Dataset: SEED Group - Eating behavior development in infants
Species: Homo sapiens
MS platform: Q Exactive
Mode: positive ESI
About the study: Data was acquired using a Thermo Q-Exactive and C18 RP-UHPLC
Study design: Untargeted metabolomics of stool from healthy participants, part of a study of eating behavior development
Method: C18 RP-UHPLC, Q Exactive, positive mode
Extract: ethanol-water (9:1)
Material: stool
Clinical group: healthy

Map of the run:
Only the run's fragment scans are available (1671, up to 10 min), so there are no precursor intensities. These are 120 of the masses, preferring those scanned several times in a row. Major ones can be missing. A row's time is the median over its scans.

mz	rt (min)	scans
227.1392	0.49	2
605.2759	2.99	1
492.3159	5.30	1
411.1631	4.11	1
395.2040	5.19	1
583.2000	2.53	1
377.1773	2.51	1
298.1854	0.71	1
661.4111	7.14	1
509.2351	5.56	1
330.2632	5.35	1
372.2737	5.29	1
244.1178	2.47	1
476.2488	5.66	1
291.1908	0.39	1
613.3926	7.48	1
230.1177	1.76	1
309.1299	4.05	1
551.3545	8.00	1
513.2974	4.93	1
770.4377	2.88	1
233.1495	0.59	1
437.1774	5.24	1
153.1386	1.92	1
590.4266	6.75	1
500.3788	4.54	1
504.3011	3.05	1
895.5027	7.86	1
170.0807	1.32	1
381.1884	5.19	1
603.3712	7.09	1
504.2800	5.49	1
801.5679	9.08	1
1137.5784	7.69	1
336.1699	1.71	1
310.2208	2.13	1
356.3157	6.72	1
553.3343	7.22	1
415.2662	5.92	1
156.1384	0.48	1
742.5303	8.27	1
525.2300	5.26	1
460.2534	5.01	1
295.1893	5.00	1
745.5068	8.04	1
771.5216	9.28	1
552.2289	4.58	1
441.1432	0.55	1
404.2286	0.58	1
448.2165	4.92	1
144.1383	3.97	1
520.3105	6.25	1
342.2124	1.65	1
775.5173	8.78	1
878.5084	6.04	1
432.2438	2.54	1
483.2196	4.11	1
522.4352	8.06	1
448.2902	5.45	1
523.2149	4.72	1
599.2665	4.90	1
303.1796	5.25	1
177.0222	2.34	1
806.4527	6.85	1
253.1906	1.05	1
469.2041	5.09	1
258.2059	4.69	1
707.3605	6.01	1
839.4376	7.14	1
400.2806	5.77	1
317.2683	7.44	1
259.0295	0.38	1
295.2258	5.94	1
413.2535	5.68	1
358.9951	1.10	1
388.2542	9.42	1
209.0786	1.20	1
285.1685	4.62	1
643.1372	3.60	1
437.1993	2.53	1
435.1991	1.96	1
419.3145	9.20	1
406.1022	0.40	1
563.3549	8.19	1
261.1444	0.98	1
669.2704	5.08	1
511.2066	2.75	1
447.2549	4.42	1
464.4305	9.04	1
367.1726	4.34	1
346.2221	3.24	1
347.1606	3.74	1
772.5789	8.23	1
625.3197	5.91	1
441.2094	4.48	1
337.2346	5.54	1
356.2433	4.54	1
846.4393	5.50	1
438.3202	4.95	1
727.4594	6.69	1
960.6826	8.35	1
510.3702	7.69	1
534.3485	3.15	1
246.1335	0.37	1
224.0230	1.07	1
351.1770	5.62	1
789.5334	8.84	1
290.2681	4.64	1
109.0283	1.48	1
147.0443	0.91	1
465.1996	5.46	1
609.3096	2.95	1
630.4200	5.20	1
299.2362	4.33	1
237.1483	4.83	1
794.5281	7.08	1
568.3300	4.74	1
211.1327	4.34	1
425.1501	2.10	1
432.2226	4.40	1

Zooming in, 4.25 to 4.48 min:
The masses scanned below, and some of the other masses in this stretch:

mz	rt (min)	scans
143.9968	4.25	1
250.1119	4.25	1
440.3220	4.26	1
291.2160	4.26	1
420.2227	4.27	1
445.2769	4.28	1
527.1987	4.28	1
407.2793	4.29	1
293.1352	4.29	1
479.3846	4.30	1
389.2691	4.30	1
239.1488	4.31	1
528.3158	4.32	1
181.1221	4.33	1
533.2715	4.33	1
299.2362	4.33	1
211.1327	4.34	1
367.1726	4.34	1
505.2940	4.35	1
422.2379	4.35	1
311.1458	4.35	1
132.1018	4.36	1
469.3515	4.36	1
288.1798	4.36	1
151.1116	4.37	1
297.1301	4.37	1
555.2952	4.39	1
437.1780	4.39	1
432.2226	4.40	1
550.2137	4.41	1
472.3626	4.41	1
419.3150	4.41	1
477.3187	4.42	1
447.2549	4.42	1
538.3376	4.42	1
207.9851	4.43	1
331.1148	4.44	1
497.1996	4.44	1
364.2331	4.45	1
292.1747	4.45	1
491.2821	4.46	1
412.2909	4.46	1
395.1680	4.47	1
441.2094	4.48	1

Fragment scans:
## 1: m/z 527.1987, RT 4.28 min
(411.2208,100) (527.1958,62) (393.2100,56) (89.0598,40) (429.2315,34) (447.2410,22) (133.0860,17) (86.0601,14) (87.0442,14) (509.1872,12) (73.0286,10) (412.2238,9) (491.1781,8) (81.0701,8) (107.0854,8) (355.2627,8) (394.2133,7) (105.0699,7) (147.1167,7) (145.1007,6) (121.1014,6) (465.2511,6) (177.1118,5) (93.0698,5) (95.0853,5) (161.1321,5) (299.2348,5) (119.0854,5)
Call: Losses from the precursor: H2O to 509.1872, SO3 to 447.2410. By mass alone: 147.1167 C11H15+, 145.1007 C11H13+, 121.1014 C9H13+, 107.0854 C8H11+, 105.0699 C8H9+, 93.0698 C7H9+, 89.0598 C4H9O2+, 87.0442 C4H7O2+, 86.0601 C4H8NO+, 81.0701 C6H9+, 73.0286 C3H5O2+. Ranked ion formulas (unconfirmed): C23H35N4O6S2+, score 0.13. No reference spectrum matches.

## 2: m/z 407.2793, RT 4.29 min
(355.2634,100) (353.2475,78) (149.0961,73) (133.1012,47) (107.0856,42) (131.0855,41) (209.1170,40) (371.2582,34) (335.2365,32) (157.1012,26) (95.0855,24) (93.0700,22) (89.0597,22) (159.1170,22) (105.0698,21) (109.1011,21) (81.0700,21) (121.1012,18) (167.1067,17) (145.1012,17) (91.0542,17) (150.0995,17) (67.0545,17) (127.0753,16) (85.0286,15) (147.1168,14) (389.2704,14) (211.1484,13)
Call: The ion is C24H39O5+. Estimated probability 1.00.
Assigned peaks: m/z 67.0545 C5H7+ | m/z 81.0700 C6H9+ | m/z 85.0286 C4H5O2+ | m/z 91.0542 C7H7+ | m/z 93.0700 C7H9+ | m/z 95.0855 C7H11+ | m/z 105.0698 C8H9+ | m/z 107.0856 C8H11+ | m/z 109.1011 C8H13+ | m/z 121.1012 C9H13+ | m/z 127.0753 C7H11O2+ | m/z 131.0855 C10H11+ | m/z 145.1012 C11H13+ | m/z 147.1168 C11H15+ | m/z 149.0961 C10H13O+ | m/z 157.1012 C12H13+ | m/z 159.1170 C12H15+ | m/z 167.1067 C10H15O2+ | m/z 209.1170 C12H17O3+ | m/z 211.1484 C16H19+ | m/z 335.2365 C24H31O+ | m/z 353.2475 C24H33O2+ loss of 3 H2O | m/z 371.2582 C24H35O3+ loss of 2 H2O | m/z 389.2704 C24H37O4+ loss of H2O

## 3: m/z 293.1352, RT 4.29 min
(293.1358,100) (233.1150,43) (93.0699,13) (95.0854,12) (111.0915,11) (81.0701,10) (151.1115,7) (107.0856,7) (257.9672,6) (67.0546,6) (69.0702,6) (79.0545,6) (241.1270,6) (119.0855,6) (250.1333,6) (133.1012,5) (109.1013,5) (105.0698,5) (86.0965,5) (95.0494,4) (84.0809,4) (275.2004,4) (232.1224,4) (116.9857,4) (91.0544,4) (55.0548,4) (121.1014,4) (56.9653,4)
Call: Losses from the precursor: C2H4O2 to 233.1150. By mass alone: 121.1014 C9H13+, 119.0855 C9H11+, 111.0915 C6H11N2+, 109.1013 C8H13+, 107.0856 C8H11+, 105.0698 C8H9+, 95.0854 C7H11+, 95.0494 C6H7O+, 93.0699 C7H9+, 91.0544 C7H7+, 86.0965 C5H12N+, 84.0809 C5H10N+, 81.0701 C6H9+, 79.0545 C6H7+, 69.0702 C5H9+, 67.0546 C5H7+, 55.0548 C4H7+. Ranked ion formulas (unconfirmed): C12H17N6O3+, score 0.30. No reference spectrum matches.

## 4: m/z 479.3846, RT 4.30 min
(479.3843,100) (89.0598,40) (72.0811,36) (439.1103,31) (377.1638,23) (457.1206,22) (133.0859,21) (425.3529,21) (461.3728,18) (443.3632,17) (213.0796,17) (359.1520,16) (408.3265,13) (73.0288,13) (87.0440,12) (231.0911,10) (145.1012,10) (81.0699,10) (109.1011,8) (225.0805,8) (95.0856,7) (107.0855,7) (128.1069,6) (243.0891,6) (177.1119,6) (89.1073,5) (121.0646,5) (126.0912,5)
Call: Likely Putrescine-CA, CC(CCC(=O)NCCCCN)C1CCC2C3C(O)CC4CC(O)CCC4(C)C3CC(O)C12C or a close isomer (C28H50N2O4, [M+H]+). Estimated probability 0.85.
Assigned peaks: m/z 72.0811 C4H10N+ | m/z 73.0288 C3H5O2+ | m/z 81.0699 C6H9+ | m/z 87.0440 C4H7O2+ | m/z 89.1073 C4H13N2+ | m/z 95.0856 C7H11+ | m/z 107.0855 C8H11+ | m/z 109.1011 C8H13+ | m/z 121.0646 C8H9O+ | m/z 126.0912 C7H12NO+ | m/z 128.1069 C7H14NO+ | m/z 145.1012 C11H13+ | m/z 408.3265 C28H42NO+ | m/z 425.3529 C28H45N2O+ loss of 3 H2O | m/z 443.3632 C28H47N2O2+ loss of 2 H2O | m/z 461.3728 C28H49N2O3+ loss of H2O | m/z 479.3843 C28H51N2O4+ (precursor)

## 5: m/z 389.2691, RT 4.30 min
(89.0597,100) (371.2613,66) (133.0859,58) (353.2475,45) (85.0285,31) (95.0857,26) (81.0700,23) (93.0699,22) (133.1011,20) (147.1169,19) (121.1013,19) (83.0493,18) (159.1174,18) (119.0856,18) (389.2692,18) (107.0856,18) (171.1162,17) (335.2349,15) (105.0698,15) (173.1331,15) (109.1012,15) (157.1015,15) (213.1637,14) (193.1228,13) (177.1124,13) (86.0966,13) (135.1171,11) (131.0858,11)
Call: Losses from the precursor: 2 H2O to 353.2475. By mass alone: 173.1331 C13H17+, 171.1162 C13H15+, 159.1174 C12H15+, 157.1015 C12H13+, 147.1169 C11H15+, 135.1171 C10H15+, 131.0858 C10H11+, 121.1013 C9H13+, 119.0856 C9H11+, 109.1012 C8H13+, 107.0856 C8H11+, 105.0698 C8H9+, 95.0857 C7H11+, 93.0699 C7H9+, 89.0597 C4H9O2+, 86.0966 C5H12N+, 85.0285 C4H5O2+, 83.0493 C5H7O+, 81.0700 C6H9+. Formula: undetermined. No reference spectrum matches.

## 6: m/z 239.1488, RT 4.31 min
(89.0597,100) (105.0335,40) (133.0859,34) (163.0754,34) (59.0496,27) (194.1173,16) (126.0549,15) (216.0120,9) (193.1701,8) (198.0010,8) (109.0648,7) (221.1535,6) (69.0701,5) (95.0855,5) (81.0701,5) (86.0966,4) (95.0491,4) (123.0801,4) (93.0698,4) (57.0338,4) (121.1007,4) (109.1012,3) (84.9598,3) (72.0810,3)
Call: [M+H]+ of C10H22O6; a weak lead is pentaethylene glycol, OCCOCCOCCOCCOCCO or something close to it. Estimated probability 0.69. Likely class: Organooxygen compounds.
Assigned peaks: m/z 59.0496 C3H7O+ | m/z 69.0701 C5H9+ | m/z 81.0701 C6H9+ | m/z 89.0597 C4H9O2+ | m/z 95.0855 C7H11+ | m/z 105.0335 C7H5O+ | m/z 109.0648 C7H9O+
Ranked candidates for C10H22O6 [M+H]+: pentaethylene glycol, OCCOCCOCCOCCOCCO: 33% | not listed: 67%

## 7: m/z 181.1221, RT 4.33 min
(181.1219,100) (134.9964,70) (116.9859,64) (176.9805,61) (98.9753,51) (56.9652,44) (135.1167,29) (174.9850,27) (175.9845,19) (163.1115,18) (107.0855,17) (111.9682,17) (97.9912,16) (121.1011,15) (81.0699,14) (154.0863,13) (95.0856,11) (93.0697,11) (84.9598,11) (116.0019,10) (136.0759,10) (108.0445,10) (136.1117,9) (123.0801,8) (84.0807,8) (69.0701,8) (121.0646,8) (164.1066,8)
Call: Losses from the precursor: H2O to 163.1115, CH2O2 to 135.1167, C2H4O2 to 121.1011. By mass alone: 136.1117 C9H14N+, 136.0759 C8H10NO+, 135.1167 C10H15+, 121.1011 C9H13+, 108.0445 C6H6NO+, 107.0855 C8H11+, 95.0856 C7H11+, 93.0697 C7H9+, 81.0699 C6H9+, 69.0701 C5H9+. Formula: undetermined. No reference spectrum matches.

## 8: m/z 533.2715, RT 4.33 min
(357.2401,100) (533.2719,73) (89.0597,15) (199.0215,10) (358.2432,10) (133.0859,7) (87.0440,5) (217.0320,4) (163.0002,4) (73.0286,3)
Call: Likely formula C27H42O9 ([M+Na]+, ion C27H42NaO9+). Estimated probability 0.85.
Assigned peaks: m/z 87.0440 C4H7O2+ | m/z 89.0597 C4H9O2+ | m/z 199.0215 C6H8NaO6+ | m/z 217.0320 C6H10NaO7+ | m/z 357.2401 C21H34NaO3+ | m/z 533.2719 C27H42NaO9+ (precursor)
Ranked candidates for C27H42O9 [M+Na]+: 17alpha-hydroxypregnanolone glucuronide, CC(=O)C1(O)CCC2C3CCC4CC(OC5OC(C(=O)O)C(O)C(O)C5O)CCC4(C)C3CCC21C: 8% | CC12CCC(O)CC1CCC1C2CCC2(C)C(C(=O)COC3OC(C(=O)O)C(O)C(O)C3O)CCC12: 6% | not listed: 86%

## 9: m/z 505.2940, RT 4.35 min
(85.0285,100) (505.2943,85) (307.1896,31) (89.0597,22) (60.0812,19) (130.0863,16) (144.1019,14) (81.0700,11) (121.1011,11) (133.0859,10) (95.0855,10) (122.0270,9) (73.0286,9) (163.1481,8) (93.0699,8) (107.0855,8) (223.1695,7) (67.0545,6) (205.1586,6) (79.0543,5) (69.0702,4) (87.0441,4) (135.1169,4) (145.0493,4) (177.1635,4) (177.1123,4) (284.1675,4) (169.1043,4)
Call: By mass alone: 163.1481 C12H19+, 144.1019 C7H14NO2+, 130.0863 C6H12NO2+, 121.1011 C9H13+, 107.0855 C8H11+, 95.0855 C7H11+, 93.0699 C7H9+, 89.0597 C4H9O2+, 85.0285 C4H5O2+, 81.0700 C6H9+, 73.0286 C3H5O2+, 67.0545 C5H7+, 60.0812 C3H10N+. Ranked ion formulas (unconfirmed): C24H45N2O7S+, score 0.18. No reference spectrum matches.

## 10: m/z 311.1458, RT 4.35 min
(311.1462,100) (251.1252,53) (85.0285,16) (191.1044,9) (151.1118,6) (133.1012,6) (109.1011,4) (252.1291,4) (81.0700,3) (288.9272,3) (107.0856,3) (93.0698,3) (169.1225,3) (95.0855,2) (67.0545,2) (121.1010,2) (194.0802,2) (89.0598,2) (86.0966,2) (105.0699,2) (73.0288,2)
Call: Best ion formula, uncertain: C14H24NaO6+. Estimated probability 0.59.
Assigned peaks: m/z 81.0700 C6H9+ | m/z 85.0285 C4H5O2+ | m/z 93.0698 C7H9+ | m/z 95.0855 C7H11+ | m/z 107.0856 C8H11+ | m/z 109.1011 C8H13+ | m/z 151.1118 C10H15O+ | m/z 169.1225 C10H17O2+ | m/z 191.1044 C10H16NaO2+ | m/z 251.1252 C12H20NaO4+ loss of C2H4O2 | m/z 311.1462 C14H24NaO6+ (precursor)

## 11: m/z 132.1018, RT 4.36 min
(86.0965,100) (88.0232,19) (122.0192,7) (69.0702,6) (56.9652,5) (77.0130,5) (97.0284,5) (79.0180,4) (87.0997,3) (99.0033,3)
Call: [M+H]+ of C6H13NO2; a weak lead is Leucine, CC(C)CC(N)C(=O)O or something close to it. Estimated probability 0.50.
Assigned peaks: m/z 69.0702 C5H9+ loss of CH5NO2 | m/z 86.0965 C5H12N+ loss of CH2O2

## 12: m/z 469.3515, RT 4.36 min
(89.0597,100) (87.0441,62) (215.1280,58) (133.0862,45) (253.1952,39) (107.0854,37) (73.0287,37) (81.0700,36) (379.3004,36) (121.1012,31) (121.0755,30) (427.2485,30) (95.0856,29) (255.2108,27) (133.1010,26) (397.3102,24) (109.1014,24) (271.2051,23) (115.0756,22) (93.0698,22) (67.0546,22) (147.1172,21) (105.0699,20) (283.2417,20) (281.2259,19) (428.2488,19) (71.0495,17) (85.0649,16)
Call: Best ion formula, uncertain: C27H49O6+. Estimated probability 0.59.
Assigned peaks: m/z 67.0546 C5H7+ | m/z 71.0495 C4H7O+ | m/z 73.0287 C3H5O2+ | m/z 81.0700 C6H9+ | m/z 85.0649 C5H9O+ | m/z 87.0441 C4H7O2+ | m/z 93.0698 C7H9+ | m/z 95.0856 C7H11+ | m/z 105.0699 C8H9+ | m/z 107.0854 C8H11+ | m/z 109.1014 C8H13+ | m/z 115.0756 C6H11O2+ | m/z 121.1012 C9H13+ | m/z 147.1172 C11H15+ | m/z 215.1280 C11H19O4+ | m/z 253.1952 C19H25+ | m/z 255.2108 C19H27+ | m/z 379.3004 C27H39O+ | m/z 397.3102 C27H41O2+

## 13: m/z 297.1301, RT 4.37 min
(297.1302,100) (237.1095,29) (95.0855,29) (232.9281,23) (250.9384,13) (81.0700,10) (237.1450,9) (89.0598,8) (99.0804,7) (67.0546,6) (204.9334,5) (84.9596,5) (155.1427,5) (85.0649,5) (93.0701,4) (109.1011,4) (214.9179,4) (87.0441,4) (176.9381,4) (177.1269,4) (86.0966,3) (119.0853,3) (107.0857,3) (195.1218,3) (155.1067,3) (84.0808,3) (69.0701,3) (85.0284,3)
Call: Losses from the precursor: C2H4O2 to 237.1095. By mass alone: 155.1067 C9H15O2+, 119.0853 C9H11+, 109.1011 C8H13+, 107.0857 C8H11+, 99.0804 C6H11O+, 95.0855 C7H11+, 93.0701 C7H9+, 89.0598 C4H9O2+, 87.0441 C4H7O2+, 86.0966 C5H12N+, 85.0649 C5H9O+, 85.0284 C4H5O2+, 84.0808 C5H10N+, 81.0700 C6H9+, 69.0701 C5H9+, 67.0546 C5H7+. Formula: undetermined. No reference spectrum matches.

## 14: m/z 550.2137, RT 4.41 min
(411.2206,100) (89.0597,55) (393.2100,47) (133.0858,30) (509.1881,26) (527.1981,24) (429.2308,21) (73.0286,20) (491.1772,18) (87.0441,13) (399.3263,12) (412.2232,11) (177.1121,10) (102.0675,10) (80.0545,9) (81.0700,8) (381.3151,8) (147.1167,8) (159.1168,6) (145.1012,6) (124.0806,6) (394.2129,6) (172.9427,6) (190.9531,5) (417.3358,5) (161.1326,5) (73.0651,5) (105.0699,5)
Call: By mass alone: 159.1168 C12H15+, 147.1167 C11H15+, 145.1012 C11H13+, 89.0597 C4H9O2+, 87.0441 C4H7O2+, 81.0700 C6H9+, 73.0286 C3H5O2+. Ranked ion formulas (unconfirmed): C23H36NO14+, score 0.30. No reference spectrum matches.

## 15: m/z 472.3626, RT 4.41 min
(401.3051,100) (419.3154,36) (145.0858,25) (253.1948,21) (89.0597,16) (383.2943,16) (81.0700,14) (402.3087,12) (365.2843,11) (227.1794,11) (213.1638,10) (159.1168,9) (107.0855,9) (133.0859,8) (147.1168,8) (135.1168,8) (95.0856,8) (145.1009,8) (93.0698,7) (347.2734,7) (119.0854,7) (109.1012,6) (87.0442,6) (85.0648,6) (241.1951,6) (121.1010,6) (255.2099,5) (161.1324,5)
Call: Likely formula C26H46O6 ([M+NH4]+, ion C26H50NO6+). Estimated probability 0.88.
Assigned peaks: m/z 81.0700 C6H9+ | m/z 85.0648 C5H9O+ | m/z 87.0442 C4H7O2+ | m/z 93.0698 C7H9+ | m/z 95.0856 C7H11+ | m/z 107.0855 C8H11+ | m/z 109.1012 C8H13+ | m/z 119.0854 C9H11+ | m/z 121.1010 C9H13+ | m/z 135.1168 C10H15+ | m/z 145.0858 C7H13O3+ | m/z 145.1009 C11H13+ | m/z 147.1168 C11H15+ | m/z 159.1168 C12H15+ | m/z 161.1324 C12H17+ | m/z 213.1638 C16H21+ | m/z 227.1794 C17H23+ | m/z 241.1951 C18H25+ | m/z 253.1948 C19H25+ | m/z 255.2099 C19H27+ | m/z 383.2943 C26H39O2+ | m/z 401.3051 C26H41O3+ | m/z 419.3154 C26H43O4+ loss of 2 H2O + NH3
Ranked candidates for C26H46O6 [M+NH4]+: 27-Norcholestanehexol, CC(CCC(O)C(O)CO)C1CCC2C3C(O)CC4CC(O)CCC4(C)C3CC(O)C12C: 44% | not listed: 56%

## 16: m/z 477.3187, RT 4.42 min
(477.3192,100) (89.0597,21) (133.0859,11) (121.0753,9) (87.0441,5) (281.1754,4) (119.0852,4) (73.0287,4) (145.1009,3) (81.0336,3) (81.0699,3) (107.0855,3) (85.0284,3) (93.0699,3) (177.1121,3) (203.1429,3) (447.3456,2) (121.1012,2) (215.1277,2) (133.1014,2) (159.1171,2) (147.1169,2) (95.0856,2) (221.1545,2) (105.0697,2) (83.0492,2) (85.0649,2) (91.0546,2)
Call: Elutes with scan 15, and together they fit one molecule, C26H46O6, as [M+NH4]+ there and [M+Na]+ here. [M+Na]+ of C26H46O6; a weak lead is 27-Norcholestanehexol, CC(CCC(O)C(O)CO)C1CCC2C3C(O)CC4CC(O)CCC4(C)C3CC(O)C12C or something close to it. Another ion of the same compound would help confirm this. Estimated probability 0.51.
Assigned peaks: m/z 73.0287 C3H5O2+ | m/z 81.0336 C5H5O+ | m/z 81.0699 C6H9+ | m/z 83.0492 C5H7O+ | m/z 85.0284 C4H5O2+ | m/z 85.0649 C5H9O+ | m/z 87.0441 C4H7O2+ | m/z 91.0546 C7H7+ | m/z 93.0699 C7H9+ | m/z 95.0856 C7H11+ | m/z 105.0697 C8H9+ | m/z 107.0855 C8H11+ | m/z 119.0852 C9H11+ | m/z 121.1012 C9H13+ | m/z 145.1009 C11H13+ | m/z 147.1169 C11H15+ | m/z 159.1171 C12H15+ | m/z 203.1429 C14H19O+ | m/z 215.1277 C11H19O4+ | m/z 221.1545 C14H21O2+ | m/z 281.1754 C16H25O4+ | m/z 477.3192 C26H46NaO6+ (precursor)

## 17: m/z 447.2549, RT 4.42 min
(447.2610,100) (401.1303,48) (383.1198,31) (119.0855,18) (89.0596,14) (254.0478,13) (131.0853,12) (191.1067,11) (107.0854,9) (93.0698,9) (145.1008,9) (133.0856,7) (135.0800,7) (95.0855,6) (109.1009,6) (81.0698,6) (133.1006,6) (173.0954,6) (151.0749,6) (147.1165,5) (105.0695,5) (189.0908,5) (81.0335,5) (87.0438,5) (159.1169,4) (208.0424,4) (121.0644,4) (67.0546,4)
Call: By mass alone: 159.1169 C12H15+, 147.1165 C11H15+, 145.1008 C11H13+, 131.0853 C10H11+, 119.0855 C9H11+, 109.1009 C8H13+, 107.0854 C8H11+, 105.0695 C8H9+, 95.0855 C7H11+, 93.0698 C7H9+, 89.0596 C4H9O2+, 87.0438 C4H7O2+, 81.0698 C6H9+, 81.0335 C5H5O+, 67.0546 C5H7+. Formula: undetermined. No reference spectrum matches.

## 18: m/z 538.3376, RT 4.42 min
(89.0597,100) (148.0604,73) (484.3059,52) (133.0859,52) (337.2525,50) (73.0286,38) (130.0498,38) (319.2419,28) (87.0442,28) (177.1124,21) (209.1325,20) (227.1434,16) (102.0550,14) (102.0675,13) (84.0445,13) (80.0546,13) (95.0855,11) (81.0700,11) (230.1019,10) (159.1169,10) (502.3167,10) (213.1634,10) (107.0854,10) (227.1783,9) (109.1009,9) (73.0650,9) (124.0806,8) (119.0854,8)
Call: Likely Glu-CA, CC(CCC(=O)NC(CCC(=O)O)C(=O)O)C1CCC2C3C(O)CC4CC(O)CCC4(C)C3CC(O)C12C or a close isomer (C29H47NO8, [M+H]+). Estimated probability 0.89. Likely class: Steroids and steroid derivatives.
Assigned peaks: m/z 73.0286 C3H5O2+ | m/z 73.0650 C4H9O+ | m/z 81.0700 C6H9+ | m/z 84.0445 C4H6NO+ | m/z 87.0442 C4H7O2+ | m/z 95.0855 C7H11+ | m/z 102.0550 C4H8NO2+ | m/z 107.0854 C8H11+ | m/z 109.1009 C8H13+ | m/z 119.0854 C9H11+ | m/z 130.0498 C5H8NO3+ | m/z 148.0604 C5H10NO4+ | m/z 159.1169 C12H15+ | m/z 209.1325 C16H17+ | m/z 213.1634 C16H21+ | m/z 227.1434 C16H19O+ | m/z 227.1783 C17H23+ | m/z 230.1019 C10H16NO5+ | m/z 484.3059 C29H42NO5+ loss of 3 H2O | m/z 502.3167 C29H44NO6+ loss of 2 H2O
Ranked candidates for C29H47NO8 [M+H]+: Glu-CA, CC(CCC(=O)NC(CCC(=O)O)C(=O)O)C1CCC2C3C(O)CC4CC(O)CCC4(C)C3CC(O)C12C: 21% | not listed: 79%

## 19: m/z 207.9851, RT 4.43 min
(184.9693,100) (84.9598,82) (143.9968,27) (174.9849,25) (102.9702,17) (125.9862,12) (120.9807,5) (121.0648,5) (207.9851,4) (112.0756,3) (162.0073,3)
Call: Reads as inorganic or metal-containing ion. Estimated probability 0.80.

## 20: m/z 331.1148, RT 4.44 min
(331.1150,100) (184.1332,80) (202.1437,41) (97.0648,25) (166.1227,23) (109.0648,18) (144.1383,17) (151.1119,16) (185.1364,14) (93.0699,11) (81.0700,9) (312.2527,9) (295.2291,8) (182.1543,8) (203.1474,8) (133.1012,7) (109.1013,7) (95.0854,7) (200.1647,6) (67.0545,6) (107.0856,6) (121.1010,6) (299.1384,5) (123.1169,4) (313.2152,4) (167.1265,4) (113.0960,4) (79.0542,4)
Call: Best ion formula, uncertain: C16H20NaO6+. This scan alone may not settle the call.

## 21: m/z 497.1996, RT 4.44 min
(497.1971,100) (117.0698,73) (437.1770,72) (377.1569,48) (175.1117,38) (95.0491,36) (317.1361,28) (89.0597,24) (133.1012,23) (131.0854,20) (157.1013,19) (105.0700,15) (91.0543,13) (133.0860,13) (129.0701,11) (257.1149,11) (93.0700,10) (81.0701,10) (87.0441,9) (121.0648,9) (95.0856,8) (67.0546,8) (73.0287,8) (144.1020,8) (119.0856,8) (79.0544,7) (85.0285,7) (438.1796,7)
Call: Likely formula C22H34O11 ([M+Na]+, ion C22H34NaO11+). Estimated probability 0.79.
Assigned peaks: m/z 67.0546 C5H7+ | m/z 73.0287 C3H5O2+ | m/z 79.0544 C6H7+ | m/z 81.0701 C6H9+ | m/z 85.0285 C4H5O2+ | m/z 87.0441 C4H7O2+ | m/z 89.0597 C4H9O2+ | m/z 91.0543 C7H7+ | m/z 93.0700 C7H9+ | m/z 95.0491 C6H7O+ | m/z 95.0856 C7H11+ | m/z 105.0700 C8H9+ | m/z 117.0698 C9H9+ | m/z 119.0856 C9H11+ | m/z 121.0648 C8H9O+ | m/z 129.0701 C10H9+ | m/z 131.0854 C10H11+ | m/z 157.1013 C12H13+ | m/z 175.1117 C12H15O+ | m/z 257.1149 C14H18NaO3+ | m/z 317.1361 C16H22NaO5+ | m/z 377.1569 C18H26NaO7+ | m/z 437.1770 C20H30NaO9+ loss of C2H4O2 | m/z 497.1971 C22H34NaO11+ (precursor)

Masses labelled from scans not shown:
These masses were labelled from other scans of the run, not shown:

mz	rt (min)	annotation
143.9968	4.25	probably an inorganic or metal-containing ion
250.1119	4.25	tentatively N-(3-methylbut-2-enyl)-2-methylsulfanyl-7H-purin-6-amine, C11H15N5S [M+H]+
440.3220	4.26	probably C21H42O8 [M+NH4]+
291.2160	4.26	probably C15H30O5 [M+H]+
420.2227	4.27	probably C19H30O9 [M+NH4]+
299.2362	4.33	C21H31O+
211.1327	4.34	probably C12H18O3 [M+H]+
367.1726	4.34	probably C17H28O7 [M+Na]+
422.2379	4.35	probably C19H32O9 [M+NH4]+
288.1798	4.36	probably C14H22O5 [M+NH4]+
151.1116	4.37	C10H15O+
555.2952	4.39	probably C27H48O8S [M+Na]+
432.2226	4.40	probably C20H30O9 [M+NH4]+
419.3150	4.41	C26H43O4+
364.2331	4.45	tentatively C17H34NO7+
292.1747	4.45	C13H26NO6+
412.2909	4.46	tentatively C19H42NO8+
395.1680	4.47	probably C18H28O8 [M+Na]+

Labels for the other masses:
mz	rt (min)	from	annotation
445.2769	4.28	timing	probably [M+Na]+ of the molecule that gives 440.3220 (C21H42O8)
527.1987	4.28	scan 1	not assigned
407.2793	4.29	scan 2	C24H39O5+
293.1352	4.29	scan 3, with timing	probably [M+Na]+ of the molecule that gives 288.1798 (C14H22O5)
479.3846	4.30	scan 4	likely Putrescine-CA or an isomer, C28H50N2O4 [M+H]+
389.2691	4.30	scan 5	not assigned
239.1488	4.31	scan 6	tentatively pentaethylene glycol or an isomer, C10H22O6 [M+H]+, usually a lab contaminant
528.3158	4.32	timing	probably [M+NH4]+ of the molecule that gives 533.2715 (C27H42O9)
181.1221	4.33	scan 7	not assigned
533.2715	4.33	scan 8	probably C27H42O9 [M+Na]+
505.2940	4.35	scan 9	not assigned
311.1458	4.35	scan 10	tentatively C14H24NaO6+
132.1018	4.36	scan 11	tentatively Leucine or an isomer, C6H13NO2 [M+H]+
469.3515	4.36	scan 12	tentatively C27H49O6+
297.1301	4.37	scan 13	not assigned
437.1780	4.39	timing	probably [M+Na]+ of the molecule that gives 432.2226 (C20H30O9)
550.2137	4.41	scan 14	not assigned
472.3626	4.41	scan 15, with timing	probably [M+NH4]+ of the molecule that gives 477.3187 (tentatively 27-Norcholestanehexol or an isomer)
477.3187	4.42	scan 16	tentatively 27-Norcholestanehexol or an isomer, C26H46O6 [M+Na]+
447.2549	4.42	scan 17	not assigned
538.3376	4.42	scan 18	likely Glu-CA or an isomer, C29H47NO8 [M+H]+
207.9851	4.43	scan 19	probably an inorganic or metal-containing ion
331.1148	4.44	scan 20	tentatively C16H20NaO6+
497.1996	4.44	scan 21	probably C22H34O11 [M+Na]+
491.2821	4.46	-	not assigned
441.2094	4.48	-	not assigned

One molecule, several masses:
- At 4.26 min, 2 masses probably come from one molecule, C21H42O8: 440.3220 [M+NH4]+ and 445.2769 [M+Na]+.
- At 4.33 min, 2 masses probably come from one molecule, C27H42O9: 533.2715 [M+Na]+ and 528.3158 [M+NH4]+.
- At 4.36 min, 2 masses probably come from one molecule, C14H22O5: 288.1798 [M+NH4]+ and 293.1352 [M+Na]+.
- At 4.40 min, 2 masses probably come from one molecule, C20H30O9: 432.2226 [M+NH4]+ and 437.1780 [M+Na]+.
- At 4.42 min, 2 masses probably come from one molecule, tentatively 27-Norcholestanehexol or an isomer (C26H46O6): 477.3187 [M+Na]+ and 472.3626 [M+NH4]+.